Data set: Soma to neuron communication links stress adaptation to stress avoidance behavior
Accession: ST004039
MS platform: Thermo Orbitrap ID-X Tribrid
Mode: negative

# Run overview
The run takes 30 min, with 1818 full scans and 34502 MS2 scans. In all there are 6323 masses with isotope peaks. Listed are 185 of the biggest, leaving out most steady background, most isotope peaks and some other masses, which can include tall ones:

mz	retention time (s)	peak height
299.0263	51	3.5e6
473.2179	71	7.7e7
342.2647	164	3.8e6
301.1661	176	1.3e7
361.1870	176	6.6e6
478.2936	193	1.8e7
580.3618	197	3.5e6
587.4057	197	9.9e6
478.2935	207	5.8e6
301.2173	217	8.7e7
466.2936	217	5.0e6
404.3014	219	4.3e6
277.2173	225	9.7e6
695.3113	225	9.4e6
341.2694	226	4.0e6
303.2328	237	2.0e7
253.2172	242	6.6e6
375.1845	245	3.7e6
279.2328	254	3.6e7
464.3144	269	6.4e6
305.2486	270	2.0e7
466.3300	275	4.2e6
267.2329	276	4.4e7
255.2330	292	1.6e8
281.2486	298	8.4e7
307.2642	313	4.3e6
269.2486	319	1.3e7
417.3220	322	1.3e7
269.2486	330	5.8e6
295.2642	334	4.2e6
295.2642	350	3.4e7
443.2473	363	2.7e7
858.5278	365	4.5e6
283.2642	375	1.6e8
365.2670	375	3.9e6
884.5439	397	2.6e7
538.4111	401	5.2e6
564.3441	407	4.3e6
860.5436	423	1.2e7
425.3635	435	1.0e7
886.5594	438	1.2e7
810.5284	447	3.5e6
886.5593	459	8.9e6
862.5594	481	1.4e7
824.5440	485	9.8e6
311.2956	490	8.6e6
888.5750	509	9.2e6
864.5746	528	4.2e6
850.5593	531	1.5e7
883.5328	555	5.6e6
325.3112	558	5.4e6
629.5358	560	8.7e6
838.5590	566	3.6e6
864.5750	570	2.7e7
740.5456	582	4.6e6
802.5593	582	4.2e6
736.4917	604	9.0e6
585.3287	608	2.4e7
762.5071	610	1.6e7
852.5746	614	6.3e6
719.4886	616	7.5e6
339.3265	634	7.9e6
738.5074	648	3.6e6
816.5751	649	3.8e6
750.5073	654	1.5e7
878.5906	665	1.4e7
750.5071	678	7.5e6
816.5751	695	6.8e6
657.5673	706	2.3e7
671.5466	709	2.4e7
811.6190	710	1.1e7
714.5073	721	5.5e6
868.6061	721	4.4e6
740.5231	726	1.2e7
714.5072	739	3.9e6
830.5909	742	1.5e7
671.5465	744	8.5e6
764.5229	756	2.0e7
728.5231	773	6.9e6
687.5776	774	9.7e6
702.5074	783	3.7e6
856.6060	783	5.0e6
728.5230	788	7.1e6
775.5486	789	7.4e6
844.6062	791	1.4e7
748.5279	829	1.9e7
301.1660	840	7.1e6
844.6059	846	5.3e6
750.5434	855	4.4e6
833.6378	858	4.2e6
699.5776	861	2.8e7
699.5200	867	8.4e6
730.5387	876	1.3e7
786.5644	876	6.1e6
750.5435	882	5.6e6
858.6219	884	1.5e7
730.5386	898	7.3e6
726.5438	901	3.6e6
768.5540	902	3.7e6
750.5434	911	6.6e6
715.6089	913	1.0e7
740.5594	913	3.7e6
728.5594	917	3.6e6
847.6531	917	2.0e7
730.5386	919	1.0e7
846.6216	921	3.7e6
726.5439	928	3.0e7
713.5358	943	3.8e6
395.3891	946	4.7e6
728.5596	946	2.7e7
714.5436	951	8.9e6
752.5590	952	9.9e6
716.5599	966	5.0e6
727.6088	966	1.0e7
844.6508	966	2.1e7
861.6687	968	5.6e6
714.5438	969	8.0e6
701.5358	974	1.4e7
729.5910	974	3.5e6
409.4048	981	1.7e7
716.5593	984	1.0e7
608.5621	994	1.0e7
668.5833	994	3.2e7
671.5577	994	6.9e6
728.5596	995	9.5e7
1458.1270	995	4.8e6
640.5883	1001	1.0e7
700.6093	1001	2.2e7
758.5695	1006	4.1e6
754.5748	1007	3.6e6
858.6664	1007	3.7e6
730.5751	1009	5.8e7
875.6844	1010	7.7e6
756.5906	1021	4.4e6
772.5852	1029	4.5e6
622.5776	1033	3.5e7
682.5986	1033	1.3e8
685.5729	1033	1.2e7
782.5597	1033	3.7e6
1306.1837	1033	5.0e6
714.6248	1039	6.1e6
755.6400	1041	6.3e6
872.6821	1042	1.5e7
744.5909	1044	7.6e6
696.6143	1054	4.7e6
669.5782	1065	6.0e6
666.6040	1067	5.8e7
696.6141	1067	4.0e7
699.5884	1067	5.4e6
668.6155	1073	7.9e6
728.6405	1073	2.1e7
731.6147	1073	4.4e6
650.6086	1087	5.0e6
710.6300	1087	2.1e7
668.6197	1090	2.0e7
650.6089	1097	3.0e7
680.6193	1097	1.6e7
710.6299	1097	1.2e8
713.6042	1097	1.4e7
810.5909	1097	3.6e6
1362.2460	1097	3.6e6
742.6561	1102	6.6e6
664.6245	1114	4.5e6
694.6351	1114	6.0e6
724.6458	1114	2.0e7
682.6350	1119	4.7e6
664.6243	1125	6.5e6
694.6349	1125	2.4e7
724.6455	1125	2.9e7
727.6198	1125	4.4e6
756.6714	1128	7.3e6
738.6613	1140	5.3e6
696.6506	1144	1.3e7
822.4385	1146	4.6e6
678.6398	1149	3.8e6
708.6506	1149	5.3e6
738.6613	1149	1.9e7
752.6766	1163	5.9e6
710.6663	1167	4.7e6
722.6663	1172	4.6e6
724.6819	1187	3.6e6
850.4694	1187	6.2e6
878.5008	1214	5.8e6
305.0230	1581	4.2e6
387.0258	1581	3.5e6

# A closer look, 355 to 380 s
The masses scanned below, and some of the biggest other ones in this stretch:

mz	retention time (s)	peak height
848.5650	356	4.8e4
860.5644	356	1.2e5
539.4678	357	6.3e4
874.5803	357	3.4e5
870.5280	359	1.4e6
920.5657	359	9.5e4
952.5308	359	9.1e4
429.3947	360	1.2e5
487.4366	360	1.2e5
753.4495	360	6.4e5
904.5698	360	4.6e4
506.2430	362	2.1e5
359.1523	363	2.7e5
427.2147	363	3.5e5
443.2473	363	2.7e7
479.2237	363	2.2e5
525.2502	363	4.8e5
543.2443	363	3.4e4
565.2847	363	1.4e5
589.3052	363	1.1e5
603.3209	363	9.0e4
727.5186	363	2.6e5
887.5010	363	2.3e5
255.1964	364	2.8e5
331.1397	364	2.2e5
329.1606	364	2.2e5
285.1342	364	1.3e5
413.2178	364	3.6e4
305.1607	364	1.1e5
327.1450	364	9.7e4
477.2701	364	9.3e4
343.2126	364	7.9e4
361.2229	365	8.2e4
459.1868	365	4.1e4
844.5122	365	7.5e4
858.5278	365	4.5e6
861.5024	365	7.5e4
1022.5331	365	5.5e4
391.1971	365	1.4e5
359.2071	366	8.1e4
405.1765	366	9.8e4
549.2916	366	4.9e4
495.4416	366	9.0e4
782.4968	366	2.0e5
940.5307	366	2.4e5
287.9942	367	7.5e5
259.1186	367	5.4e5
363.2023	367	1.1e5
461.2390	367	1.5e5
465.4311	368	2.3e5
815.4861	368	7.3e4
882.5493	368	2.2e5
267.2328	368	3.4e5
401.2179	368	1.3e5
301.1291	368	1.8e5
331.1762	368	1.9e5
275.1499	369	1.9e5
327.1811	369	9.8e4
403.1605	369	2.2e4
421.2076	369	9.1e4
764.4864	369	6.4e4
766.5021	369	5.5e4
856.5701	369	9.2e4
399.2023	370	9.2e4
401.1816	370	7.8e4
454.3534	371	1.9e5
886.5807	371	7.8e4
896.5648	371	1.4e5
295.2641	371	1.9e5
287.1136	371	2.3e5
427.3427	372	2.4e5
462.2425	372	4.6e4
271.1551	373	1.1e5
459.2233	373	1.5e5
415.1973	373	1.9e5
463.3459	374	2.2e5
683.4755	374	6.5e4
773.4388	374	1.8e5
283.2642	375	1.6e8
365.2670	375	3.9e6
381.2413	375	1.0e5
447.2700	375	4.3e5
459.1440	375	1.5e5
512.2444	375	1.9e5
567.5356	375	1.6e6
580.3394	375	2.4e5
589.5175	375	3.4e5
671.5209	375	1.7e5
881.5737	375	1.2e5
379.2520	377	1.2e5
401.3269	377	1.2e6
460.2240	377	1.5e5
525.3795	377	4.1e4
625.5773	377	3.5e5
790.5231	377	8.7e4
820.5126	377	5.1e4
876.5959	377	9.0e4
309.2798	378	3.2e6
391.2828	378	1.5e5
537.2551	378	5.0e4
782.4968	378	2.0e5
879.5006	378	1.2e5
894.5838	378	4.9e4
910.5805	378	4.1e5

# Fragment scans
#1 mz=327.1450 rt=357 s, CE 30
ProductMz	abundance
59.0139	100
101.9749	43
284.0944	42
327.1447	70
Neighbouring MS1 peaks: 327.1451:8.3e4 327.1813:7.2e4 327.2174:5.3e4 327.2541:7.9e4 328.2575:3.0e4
Tentative composition C16H23O7-. A better scan would help confirm this. The spectrum may be mixed.
Peaks: 327.1447: C16H23O7- precursor; 59.0139: C2H3O2-

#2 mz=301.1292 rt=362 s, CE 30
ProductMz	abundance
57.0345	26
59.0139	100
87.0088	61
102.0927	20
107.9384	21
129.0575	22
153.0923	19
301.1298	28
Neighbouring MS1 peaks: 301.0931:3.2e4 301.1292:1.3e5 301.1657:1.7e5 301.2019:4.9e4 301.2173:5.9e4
Tentative composition C14H21O7-. The spectrum may be mixed.
Peaks: 301.1298: C14H21O7- precursor; 153.0923: C9H13O2-; 87.0088: C3H3O3-; 59.0139: C2H3O2-; 57.0345: C3H5O-

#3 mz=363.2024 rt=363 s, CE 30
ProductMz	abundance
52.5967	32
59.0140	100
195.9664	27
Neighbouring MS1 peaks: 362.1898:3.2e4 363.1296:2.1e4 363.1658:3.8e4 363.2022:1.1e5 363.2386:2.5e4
Composition C17H31O8-; not identified further. A better scan would help confirm this.
Peaks: 59.0140: C2H3O2-

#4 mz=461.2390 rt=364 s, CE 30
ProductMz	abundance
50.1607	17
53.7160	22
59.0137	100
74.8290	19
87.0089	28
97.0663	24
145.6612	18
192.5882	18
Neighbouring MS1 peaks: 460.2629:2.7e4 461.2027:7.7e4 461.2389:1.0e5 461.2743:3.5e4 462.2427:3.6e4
Tentative composition C22H37O10-. The spectrum may be mixed.
Peaks: 97.0663: C6H9O-; 87.0089: C3H3O3-; 59.0137: C2H3O2-

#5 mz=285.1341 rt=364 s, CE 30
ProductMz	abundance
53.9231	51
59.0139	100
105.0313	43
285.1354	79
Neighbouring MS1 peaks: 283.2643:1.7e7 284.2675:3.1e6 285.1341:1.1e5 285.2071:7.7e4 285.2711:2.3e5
Tentative composition C14H21O6-. The spectrum may be mixed.
Peaks: 285.1354: C14H21O6- precursor; 59.0139: C2H3O2-

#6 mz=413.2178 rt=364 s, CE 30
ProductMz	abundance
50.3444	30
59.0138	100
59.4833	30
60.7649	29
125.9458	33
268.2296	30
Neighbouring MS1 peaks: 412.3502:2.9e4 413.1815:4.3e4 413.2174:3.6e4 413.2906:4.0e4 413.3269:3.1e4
Tentative composition C21H33O8-. Much of the strong signal is not assigned to this ion. The spectrum may be mixed.

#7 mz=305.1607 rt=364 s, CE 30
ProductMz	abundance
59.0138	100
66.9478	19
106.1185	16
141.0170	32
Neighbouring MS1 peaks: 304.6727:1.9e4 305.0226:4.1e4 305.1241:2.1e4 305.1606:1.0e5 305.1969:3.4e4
Tentative composition C14H25O7-. A better scan would help confirm this. The spectrum may be mixed.
Peaks: 59.0138: C2H3O2-

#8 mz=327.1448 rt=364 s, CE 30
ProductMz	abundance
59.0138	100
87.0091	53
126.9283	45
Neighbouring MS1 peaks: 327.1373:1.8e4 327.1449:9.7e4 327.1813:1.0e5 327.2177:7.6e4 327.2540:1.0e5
Tentative composition C16H23O7-. The spectrum may be mixed.
Peaks: 87.0091: C3H3O3-; 59.0138: C2H3O2-

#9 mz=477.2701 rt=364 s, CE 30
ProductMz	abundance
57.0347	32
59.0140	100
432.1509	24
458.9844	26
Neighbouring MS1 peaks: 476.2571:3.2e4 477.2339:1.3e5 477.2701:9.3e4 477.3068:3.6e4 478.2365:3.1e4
Tentative composition C23H41O10-. The spectrum may be mixed.
Peaks: 59.0140: C2H3O2-; 57.0347: C3H5O-

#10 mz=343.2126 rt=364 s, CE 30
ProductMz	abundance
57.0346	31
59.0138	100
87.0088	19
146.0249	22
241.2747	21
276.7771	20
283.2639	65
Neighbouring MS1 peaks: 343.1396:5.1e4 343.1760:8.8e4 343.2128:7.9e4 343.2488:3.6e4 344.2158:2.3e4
Composition C18H31O6-; not identified further. A better scan would help confirm this. The spectrum may be mixed.
Peaks: 87.0088: C3H3O3-; 59.0138: C2H3O2-; 57.0346: C3H5O-

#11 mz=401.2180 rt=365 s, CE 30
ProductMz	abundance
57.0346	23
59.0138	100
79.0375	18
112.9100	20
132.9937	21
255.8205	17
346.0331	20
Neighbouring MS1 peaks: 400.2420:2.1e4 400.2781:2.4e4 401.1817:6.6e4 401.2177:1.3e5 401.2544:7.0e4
Tentative composition C20H33O8-. The spectrum may be mixed.
Peaks: 59.0138: C2H3O2-; 57.0346: C3H5O-

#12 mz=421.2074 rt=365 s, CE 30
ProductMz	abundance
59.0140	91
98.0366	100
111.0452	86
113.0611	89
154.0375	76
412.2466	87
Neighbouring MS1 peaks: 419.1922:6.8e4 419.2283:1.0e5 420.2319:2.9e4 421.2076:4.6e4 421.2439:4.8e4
Composition C19H33O10-; not identified further. This ion alone may not settle the call.
Peaks: 113.0611: C6H9O2-; 111.0452: C6H7O2-; 59.0140: C2H3O2-

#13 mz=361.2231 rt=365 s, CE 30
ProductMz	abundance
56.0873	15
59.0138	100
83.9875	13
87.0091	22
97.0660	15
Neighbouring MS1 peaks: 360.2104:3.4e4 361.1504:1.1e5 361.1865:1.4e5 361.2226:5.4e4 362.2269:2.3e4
Composition C18H33O7-; not identified further.
Peaks: 97.0660: C6H9O-; 87.0091: C3H3O3-; 59.0138: C2H3O2-

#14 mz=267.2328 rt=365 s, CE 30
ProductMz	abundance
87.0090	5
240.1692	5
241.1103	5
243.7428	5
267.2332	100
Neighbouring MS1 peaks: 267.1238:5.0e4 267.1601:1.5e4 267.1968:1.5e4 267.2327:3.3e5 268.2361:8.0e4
Composition C17H31O2-; not identified further. A better scan would help confirm this.

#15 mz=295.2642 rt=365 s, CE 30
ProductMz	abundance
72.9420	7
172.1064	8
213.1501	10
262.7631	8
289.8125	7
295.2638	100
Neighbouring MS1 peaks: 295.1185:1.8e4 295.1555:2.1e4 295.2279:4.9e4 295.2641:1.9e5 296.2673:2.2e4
Tentative composition C19H35O2-. A better scan would help confirm this.

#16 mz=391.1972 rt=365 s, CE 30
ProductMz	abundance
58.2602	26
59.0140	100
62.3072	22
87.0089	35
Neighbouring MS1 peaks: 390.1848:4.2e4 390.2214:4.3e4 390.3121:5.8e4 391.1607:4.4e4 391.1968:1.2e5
Tentative composition C18H31O9-.
Peaks: 87.0089: C3H3O3-; 59.0140: C2H3O2-

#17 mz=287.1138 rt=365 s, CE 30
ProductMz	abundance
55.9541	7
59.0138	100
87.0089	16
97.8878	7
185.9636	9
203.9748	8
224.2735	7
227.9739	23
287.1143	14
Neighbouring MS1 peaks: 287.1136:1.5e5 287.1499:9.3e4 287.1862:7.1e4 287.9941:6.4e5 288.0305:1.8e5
Tentative composition C13H19O7-. The spectrum may be mixed.
Peaks: 287.1143: C13H19O7- precursor; 87.0089: C3H3O3-; 59.0138: C2H3O2-

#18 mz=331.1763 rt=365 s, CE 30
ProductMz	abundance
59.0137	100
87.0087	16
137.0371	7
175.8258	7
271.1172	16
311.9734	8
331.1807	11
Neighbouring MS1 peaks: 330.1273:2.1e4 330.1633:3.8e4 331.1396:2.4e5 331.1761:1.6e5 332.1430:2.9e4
Composition C16H27O7-; not identified further.
Peaks: 87.0087: C3H3O3-; 59.0137: C2H3O2-

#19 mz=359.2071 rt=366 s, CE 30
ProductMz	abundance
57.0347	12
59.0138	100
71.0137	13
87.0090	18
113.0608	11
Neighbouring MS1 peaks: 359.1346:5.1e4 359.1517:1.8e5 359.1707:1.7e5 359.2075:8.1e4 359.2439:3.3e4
Composition C18H31O7-; not identified further.
Peaks: 113.0608: C6H9O2-; 87.0090: C3H3O3-; 71.0137: C3H3O2-; 59.0138: C2H3O2-; 57.0347: C3H5O-

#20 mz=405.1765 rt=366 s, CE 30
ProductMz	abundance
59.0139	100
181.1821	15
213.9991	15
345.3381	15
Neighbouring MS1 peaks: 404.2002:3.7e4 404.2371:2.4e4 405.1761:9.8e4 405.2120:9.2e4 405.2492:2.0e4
Composition C18H29O10-; not identified further. A better scan would help confirm this. The spectrum may be mixed.
Peaks: 59.0139: C2H3O2-

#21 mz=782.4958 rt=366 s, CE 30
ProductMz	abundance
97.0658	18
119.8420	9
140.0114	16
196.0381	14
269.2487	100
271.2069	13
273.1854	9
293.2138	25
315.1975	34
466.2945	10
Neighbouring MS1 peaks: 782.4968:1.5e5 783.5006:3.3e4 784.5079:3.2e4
Likely formula C42H74NO10P ([M-H]-, ion C42H73NO10P-).
Peaks: 466.2945: C22H45NO7P-; 315.1975: C20H27O3-; 273.1854: C18H25O2-; 271.2069: C19H27O-; 269.2487: C17H33O2-; 196.0381: C5H11NO5P-; 140.0114: C2H7NO4P-; 97.0658: C6H9O-
Chance of each structure for C42H74NO10P [M-H]-: CCCCCCCCCCCCCCCCC(=O)OCC(COP(=O)(O)OCCN)OC(=O)CCCC=CCC1C=CC(=O)C1C=CC(O)CCCCC (in silico) 10%; CCCCCCCCCCCCCCCCC(=O)OC(COC(=O)CCCC=CCC1C=CC(=O)C1C=CC(O)CCCCC)COP(=O)(O)OCCN (in silico) 9%; none of these 81%

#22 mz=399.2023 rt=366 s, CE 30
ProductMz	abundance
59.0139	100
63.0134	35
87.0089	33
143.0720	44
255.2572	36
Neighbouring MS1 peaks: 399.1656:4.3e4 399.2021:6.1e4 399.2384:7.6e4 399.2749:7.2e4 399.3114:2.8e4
Tentative composition C20H31O8-. The spectrum may be mixed.
Peaks: 143.0720: C7H11O3-; 87.0089: C3H3O3-; 59.0139: C2H3O2-

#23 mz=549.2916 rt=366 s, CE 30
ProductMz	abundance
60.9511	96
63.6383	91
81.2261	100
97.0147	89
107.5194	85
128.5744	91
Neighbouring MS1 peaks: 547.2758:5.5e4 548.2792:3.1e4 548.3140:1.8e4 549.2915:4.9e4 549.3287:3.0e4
Tentative composition C26H45O12-. This ion alone may not settle the call. Much of the strong signal is not assigned to this ion.

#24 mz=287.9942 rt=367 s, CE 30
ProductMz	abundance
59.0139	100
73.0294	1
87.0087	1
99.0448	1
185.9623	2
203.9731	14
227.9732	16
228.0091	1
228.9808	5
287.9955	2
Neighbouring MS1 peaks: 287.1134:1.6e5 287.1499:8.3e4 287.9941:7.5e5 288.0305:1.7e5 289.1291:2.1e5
Candidate ion formulas, none certain: C8H8N3O5P2- 0.63. If right, neutral C8H9N3O5P2, [M-H]-. Under C8H8N3O5P2-: fragments: 227.9732 C6H4N3O3P2-, 203.9731 C4H4N3O3P2-, 59.0139 C2H3O2-. Losses from the precursor: C2H4O2 to 227.9732.

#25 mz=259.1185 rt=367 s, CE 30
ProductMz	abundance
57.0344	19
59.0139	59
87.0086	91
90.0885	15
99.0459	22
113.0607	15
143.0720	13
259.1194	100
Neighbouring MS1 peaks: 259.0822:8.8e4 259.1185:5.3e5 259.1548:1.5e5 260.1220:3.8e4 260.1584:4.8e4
Composition C12H19O6-; not identified further.
Peaks: 259.1194: C12H19O6- precursor; 143.0720: C7H11O3-; 113.0607: C6H9O2-; 99.0459: C5H7O2-; 87.0086: C3H3O3-; 59.0139: C2H3O2-; 57.0344: C3H5O-

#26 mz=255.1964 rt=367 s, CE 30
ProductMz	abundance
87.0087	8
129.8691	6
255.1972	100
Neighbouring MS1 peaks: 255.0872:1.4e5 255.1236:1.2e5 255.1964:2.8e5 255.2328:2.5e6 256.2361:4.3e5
Tentative composition C15H27O3-. A better scan would help confirm this. The spectrum may be mixed.
Peaks: 255.1972: C15H27O3- precursor; 87.0087: C3H3O3-

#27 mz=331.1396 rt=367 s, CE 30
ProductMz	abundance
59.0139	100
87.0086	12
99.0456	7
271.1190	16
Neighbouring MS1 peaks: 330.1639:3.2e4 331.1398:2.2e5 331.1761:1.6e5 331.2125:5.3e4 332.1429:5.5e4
Composition C15H23O8-; not identified further.
Peaks: 271.1190: C13H19O6- (loss of C2H4O2); 99.0456: C5H7O2-; 87.0086: C3H3O3-; 59.0139: C2H3O2-

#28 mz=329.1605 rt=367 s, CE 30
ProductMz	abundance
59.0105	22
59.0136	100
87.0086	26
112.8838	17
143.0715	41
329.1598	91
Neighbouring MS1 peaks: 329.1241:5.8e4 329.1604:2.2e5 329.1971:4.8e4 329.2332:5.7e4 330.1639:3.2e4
Tentative composition C16H25O7-.
Peaks: 329.1598: C16H25O7- precursor; 143.0715: C7H11O3-; 87.0086: C3H3O3-; 59.0136: C2H3O2-

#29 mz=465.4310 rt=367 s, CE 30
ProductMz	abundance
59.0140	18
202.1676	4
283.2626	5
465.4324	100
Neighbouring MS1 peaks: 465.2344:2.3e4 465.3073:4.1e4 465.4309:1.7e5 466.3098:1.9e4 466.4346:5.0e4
Tentative composition C30H57O3-.
Peaks: 465.4324: C30H57O3- precursor; 59.0140: C2H3O2-

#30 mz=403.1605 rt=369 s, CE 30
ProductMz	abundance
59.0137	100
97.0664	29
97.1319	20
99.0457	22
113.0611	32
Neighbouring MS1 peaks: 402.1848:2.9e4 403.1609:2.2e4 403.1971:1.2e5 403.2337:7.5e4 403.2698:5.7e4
Composition C18H27O10-; not identified further.
Peaks: 113.0611: C6H9O2-; 99.0457: C5H7O2-; 97.0664: C6H9O-; 59.0137: C2H3O2-

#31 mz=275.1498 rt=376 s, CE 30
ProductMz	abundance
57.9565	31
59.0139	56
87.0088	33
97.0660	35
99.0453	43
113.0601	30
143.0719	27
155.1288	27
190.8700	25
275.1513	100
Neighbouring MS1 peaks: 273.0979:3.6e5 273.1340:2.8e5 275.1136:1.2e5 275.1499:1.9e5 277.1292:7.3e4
Tentative composition C13H23O6-.
Peaks: 275.1513: C13H23O6- precursor; 143.0719: C7H11O3-; 113.0601: C6H9O2-; 99.0453: C5H7O2-; 97.0660: C6H9O-; 87.0088: C3H3O3-; 59.0139: C2H3O2-

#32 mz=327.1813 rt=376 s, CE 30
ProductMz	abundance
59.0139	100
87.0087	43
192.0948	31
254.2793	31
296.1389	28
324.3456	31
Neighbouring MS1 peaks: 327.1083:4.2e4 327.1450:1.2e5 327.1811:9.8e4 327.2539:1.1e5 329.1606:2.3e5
Tentative composition C17H27O6-. The spectrum may be mixed.
Peaks: 192.0948: C15H12-•; 87.0087: C3H3O3-; 59.0139: C2H3O2-

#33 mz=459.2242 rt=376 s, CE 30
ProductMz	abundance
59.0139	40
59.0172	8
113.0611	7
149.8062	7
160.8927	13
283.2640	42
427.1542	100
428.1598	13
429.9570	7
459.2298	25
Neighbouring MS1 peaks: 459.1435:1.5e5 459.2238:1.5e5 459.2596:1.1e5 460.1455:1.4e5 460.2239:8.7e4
Not annotated. The spectrum may be mixed.

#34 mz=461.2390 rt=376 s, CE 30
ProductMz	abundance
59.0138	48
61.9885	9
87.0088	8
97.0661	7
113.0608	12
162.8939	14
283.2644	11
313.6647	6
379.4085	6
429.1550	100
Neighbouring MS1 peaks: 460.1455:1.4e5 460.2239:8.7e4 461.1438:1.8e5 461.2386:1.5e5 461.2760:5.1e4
Tentative composition C22H37O10-. A better scan would help confirm this. Much of the strong signal is not assigned to this ion. The spectrum may be mixed.

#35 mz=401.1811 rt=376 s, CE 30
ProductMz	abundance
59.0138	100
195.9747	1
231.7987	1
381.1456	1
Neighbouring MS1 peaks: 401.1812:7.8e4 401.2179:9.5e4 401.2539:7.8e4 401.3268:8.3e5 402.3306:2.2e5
Tentative composition C19H29O9-. The spectrum may be mixed.
Peaks: 59.0138: C2H3O2-

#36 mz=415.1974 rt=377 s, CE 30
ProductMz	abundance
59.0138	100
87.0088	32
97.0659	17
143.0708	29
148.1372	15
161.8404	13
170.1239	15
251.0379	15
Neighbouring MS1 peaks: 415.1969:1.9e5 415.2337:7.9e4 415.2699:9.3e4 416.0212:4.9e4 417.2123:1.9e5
Tentative composition C20H31O9-.
Peaks: 143.0708: C7H11O3-; 97.0659: C6H9O-; 87.0088: C3H3O3-; 59.0138: C2H3O2-

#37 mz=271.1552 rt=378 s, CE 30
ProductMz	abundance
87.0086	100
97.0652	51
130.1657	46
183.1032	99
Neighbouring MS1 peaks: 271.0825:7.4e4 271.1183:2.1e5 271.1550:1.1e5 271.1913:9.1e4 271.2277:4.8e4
Tentative composition C14H23O5-. A better scan would help confirm this. The spectrum may be mixed.
Peaks: 183.1032: C10H15O3- (loss of C4H8O2); 97.0652: C6H9O-; 87.0086: C3H3O3-

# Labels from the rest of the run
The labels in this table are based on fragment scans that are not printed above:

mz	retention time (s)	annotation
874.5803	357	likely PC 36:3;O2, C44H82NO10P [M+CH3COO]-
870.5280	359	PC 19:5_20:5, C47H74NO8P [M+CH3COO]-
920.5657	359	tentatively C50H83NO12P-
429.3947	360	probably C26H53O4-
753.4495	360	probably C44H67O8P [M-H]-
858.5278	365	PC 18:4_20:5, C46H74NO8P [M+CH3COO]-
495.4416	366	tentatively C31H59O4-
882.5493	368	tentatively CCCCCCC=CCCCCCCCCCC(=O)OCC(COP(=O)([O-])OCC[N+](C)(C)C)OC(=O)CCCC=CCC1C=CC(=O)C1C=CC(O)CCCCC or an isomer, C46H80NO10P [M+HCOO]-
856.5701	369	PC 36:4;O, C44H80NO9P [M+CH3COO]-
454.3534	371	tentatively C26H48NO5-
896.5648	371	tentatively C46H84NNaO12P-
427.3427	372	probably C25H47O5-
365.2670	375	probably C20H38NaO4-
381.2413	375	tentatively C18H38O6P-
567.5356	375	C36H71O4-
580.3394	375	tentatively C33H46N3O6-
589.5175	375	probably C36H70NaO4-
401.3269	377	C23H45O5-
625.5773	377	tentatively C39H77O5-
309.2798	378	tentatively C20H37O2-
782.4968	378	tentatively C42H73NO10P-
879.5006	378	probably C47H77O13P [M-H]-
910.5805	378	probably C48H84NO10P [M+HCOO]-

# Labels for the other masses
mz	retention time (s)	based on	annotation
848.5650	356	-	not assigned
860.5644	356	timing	probably [M+HCOO]- of the molecule that gives 874.5803 (likely PC 36:3;O2)
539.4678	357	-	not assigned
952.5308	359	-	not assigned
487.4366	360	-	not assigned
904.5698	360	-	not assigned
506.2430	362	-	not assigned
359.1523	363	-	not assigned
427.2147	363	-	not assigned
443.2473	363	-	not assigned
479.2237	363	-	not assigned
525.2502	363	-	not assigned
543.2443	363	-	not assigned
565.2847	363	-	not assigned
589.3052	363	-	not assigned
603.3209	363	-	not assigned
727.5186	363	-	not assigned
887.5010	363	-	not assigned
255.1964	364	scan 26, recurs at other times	tentatively C15H27O3- (the spectrum may be mixed) (perhaps background, or a peak's tail)
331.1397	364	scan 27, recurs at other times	C15H23O8- (perhaps background, or a peak's tail)
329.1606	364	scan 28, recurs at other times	tentatively C16H25O7- (perhaps background, or a peak's tail)
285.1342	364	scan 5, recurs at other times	tentatively C14H21O6- (the spectrum may be mixed) (perhaps background, or a peak's tail)
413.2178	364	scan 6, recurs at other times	tentatively C21H33O8- (the spectrum may be mixed) (perhaps background, or a peak's tail)
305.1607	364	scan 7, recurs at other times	tentatively C14H25O7- (the spectrum may be mixed) (perhaps background, or a peak's tail)
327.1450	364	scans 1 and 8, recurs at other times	tentatively C16H23O7- (the spectrum may be mixed) (perhaps background, or a peak's tail)
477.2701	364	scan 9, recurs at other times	tentatively C23H41O10- (the spectrum may be mixed) (perhaps background, or a peak's tail)
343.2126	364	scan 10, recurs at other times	probably C18H31O6- (the spectrum may be mixed) (perhaps background, or a peak's tail)
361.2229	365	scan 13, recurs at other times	C18H33O7- (perhaps background, or a peak's tail)
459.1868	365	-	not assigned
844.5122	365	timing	probably [M+HCOO]- of the molecule that gives 858.5278 (PC 18:4_20:5)
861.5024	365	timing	probably [M+NO3]- of the molecule that gives 858.5278 (PC 18:4_20:5)
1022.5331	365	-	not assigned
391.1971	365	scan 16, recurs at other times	tentatively C18H31O9- (perhaps background, or a peak's tail)
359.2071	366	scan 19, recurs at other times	C18H31O7- (perhaps background, or a peak's tail)
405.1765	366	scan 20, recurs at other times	probably C18H29O10- (the spectrum may be mixed) (perhaps background, or a peak's tail)
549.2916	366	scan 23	tentatively C26H45O12- (the spectrum may be mixed)
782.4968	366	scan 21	probably C42H74NO10P [M-H]-
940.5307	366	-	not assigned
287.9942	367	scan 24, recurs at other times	not assigned (perhaps background, or a peak's tail)
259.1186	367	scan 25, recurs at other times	C12H19O6- (perhaps background, or a peak's tail)
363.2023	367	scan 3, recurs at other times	probably C17H31O8- (perhaps background, or a peak's tail)
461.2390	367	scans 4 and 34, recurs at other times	tentatively C22H37O10- (the spectrum may be mixed) (perhaps background, or a peak's tail)
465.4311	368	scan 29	tentatively C30H57O3-
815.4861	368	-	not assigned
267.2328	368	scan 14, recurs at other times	probably C17H31O2- (perhaps background, or a peak's tail)
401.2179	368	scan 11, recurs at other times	tentatively C20H33O8- (the spectrum may be mixed) (perhaps background, or a peak's tail)
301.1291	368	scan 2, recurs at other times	tentatively C14H21O7- (the spectrum may be mixed) (perhaps background, or a peak's tail)
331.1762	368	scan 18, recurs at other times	C16H27O7- (perhaps background, or a peak's tail)
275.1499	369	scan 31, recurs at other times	tentatively C13H23O6- (perhaps background, or a peak's tail)
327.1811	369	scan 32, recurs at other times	tentatively C17H27O6- (the spectrum may be mixed) (perhaps background, or a peak's tail)
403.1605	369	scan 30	C18H27O10-
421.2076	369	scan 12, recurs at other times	probably C19H33O10- (perhaps background, or a peak's tail)
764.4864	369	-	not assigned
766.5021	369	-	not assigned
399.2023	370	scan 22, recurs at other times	tentatively C20H31O8- (the spectrum may be mixed) (perhaps background, or a peak's tail)
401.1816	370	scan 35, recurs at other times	tentatively C19H29O9- (the spectrum may be mixed) (perhaps background, or a peak's tail)
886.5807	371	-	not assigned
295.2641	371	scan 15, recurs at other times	tentatively C19H35O2- (perhaps background, or a peak's tail)
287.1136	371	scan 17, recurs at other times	tentatively C13H19O7- (the spectrum may be mixed) (perhaps background, or a peak's tail)
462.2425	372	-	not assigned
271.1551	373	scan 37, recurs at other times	tentatively C14H23O5- (the spectrum may be mixed) (perhaps background, or a peak's tail)
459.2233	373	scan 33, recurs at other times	not assigned (perhaps background, or a peak's tail)
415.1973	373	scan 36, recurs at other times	tentatively C20H31O9- (perhaps background, or a peak's tail)
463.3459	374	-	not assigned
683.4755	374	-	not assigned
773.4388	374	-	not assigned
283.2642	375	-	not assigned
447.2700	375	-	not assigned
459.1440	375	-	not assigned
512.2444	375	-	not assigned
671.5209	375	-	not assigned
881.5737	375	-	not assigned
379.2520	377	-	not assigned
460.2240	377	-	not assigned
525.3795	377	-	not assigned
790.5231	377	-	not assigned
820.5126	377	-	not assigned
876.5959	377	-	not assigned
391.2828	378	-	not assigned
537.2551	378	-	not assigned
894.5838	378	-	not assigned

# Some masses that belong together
- At 357 s, 2 masses probably come from one molecule, likely PC 36:3;O2 (C44H82NO10P): 874.5803 [M+CH3COO]- and 860.5644 [M+HCOO]-.
- At 365 s, 3 masses probably come from one molecule, PC 18:4_20:5 (C46H74NO8P): 858.5278 [M+CH3COO]-, 844.5122 [M+HCOO]- and 861.5024 [M+NO3]-.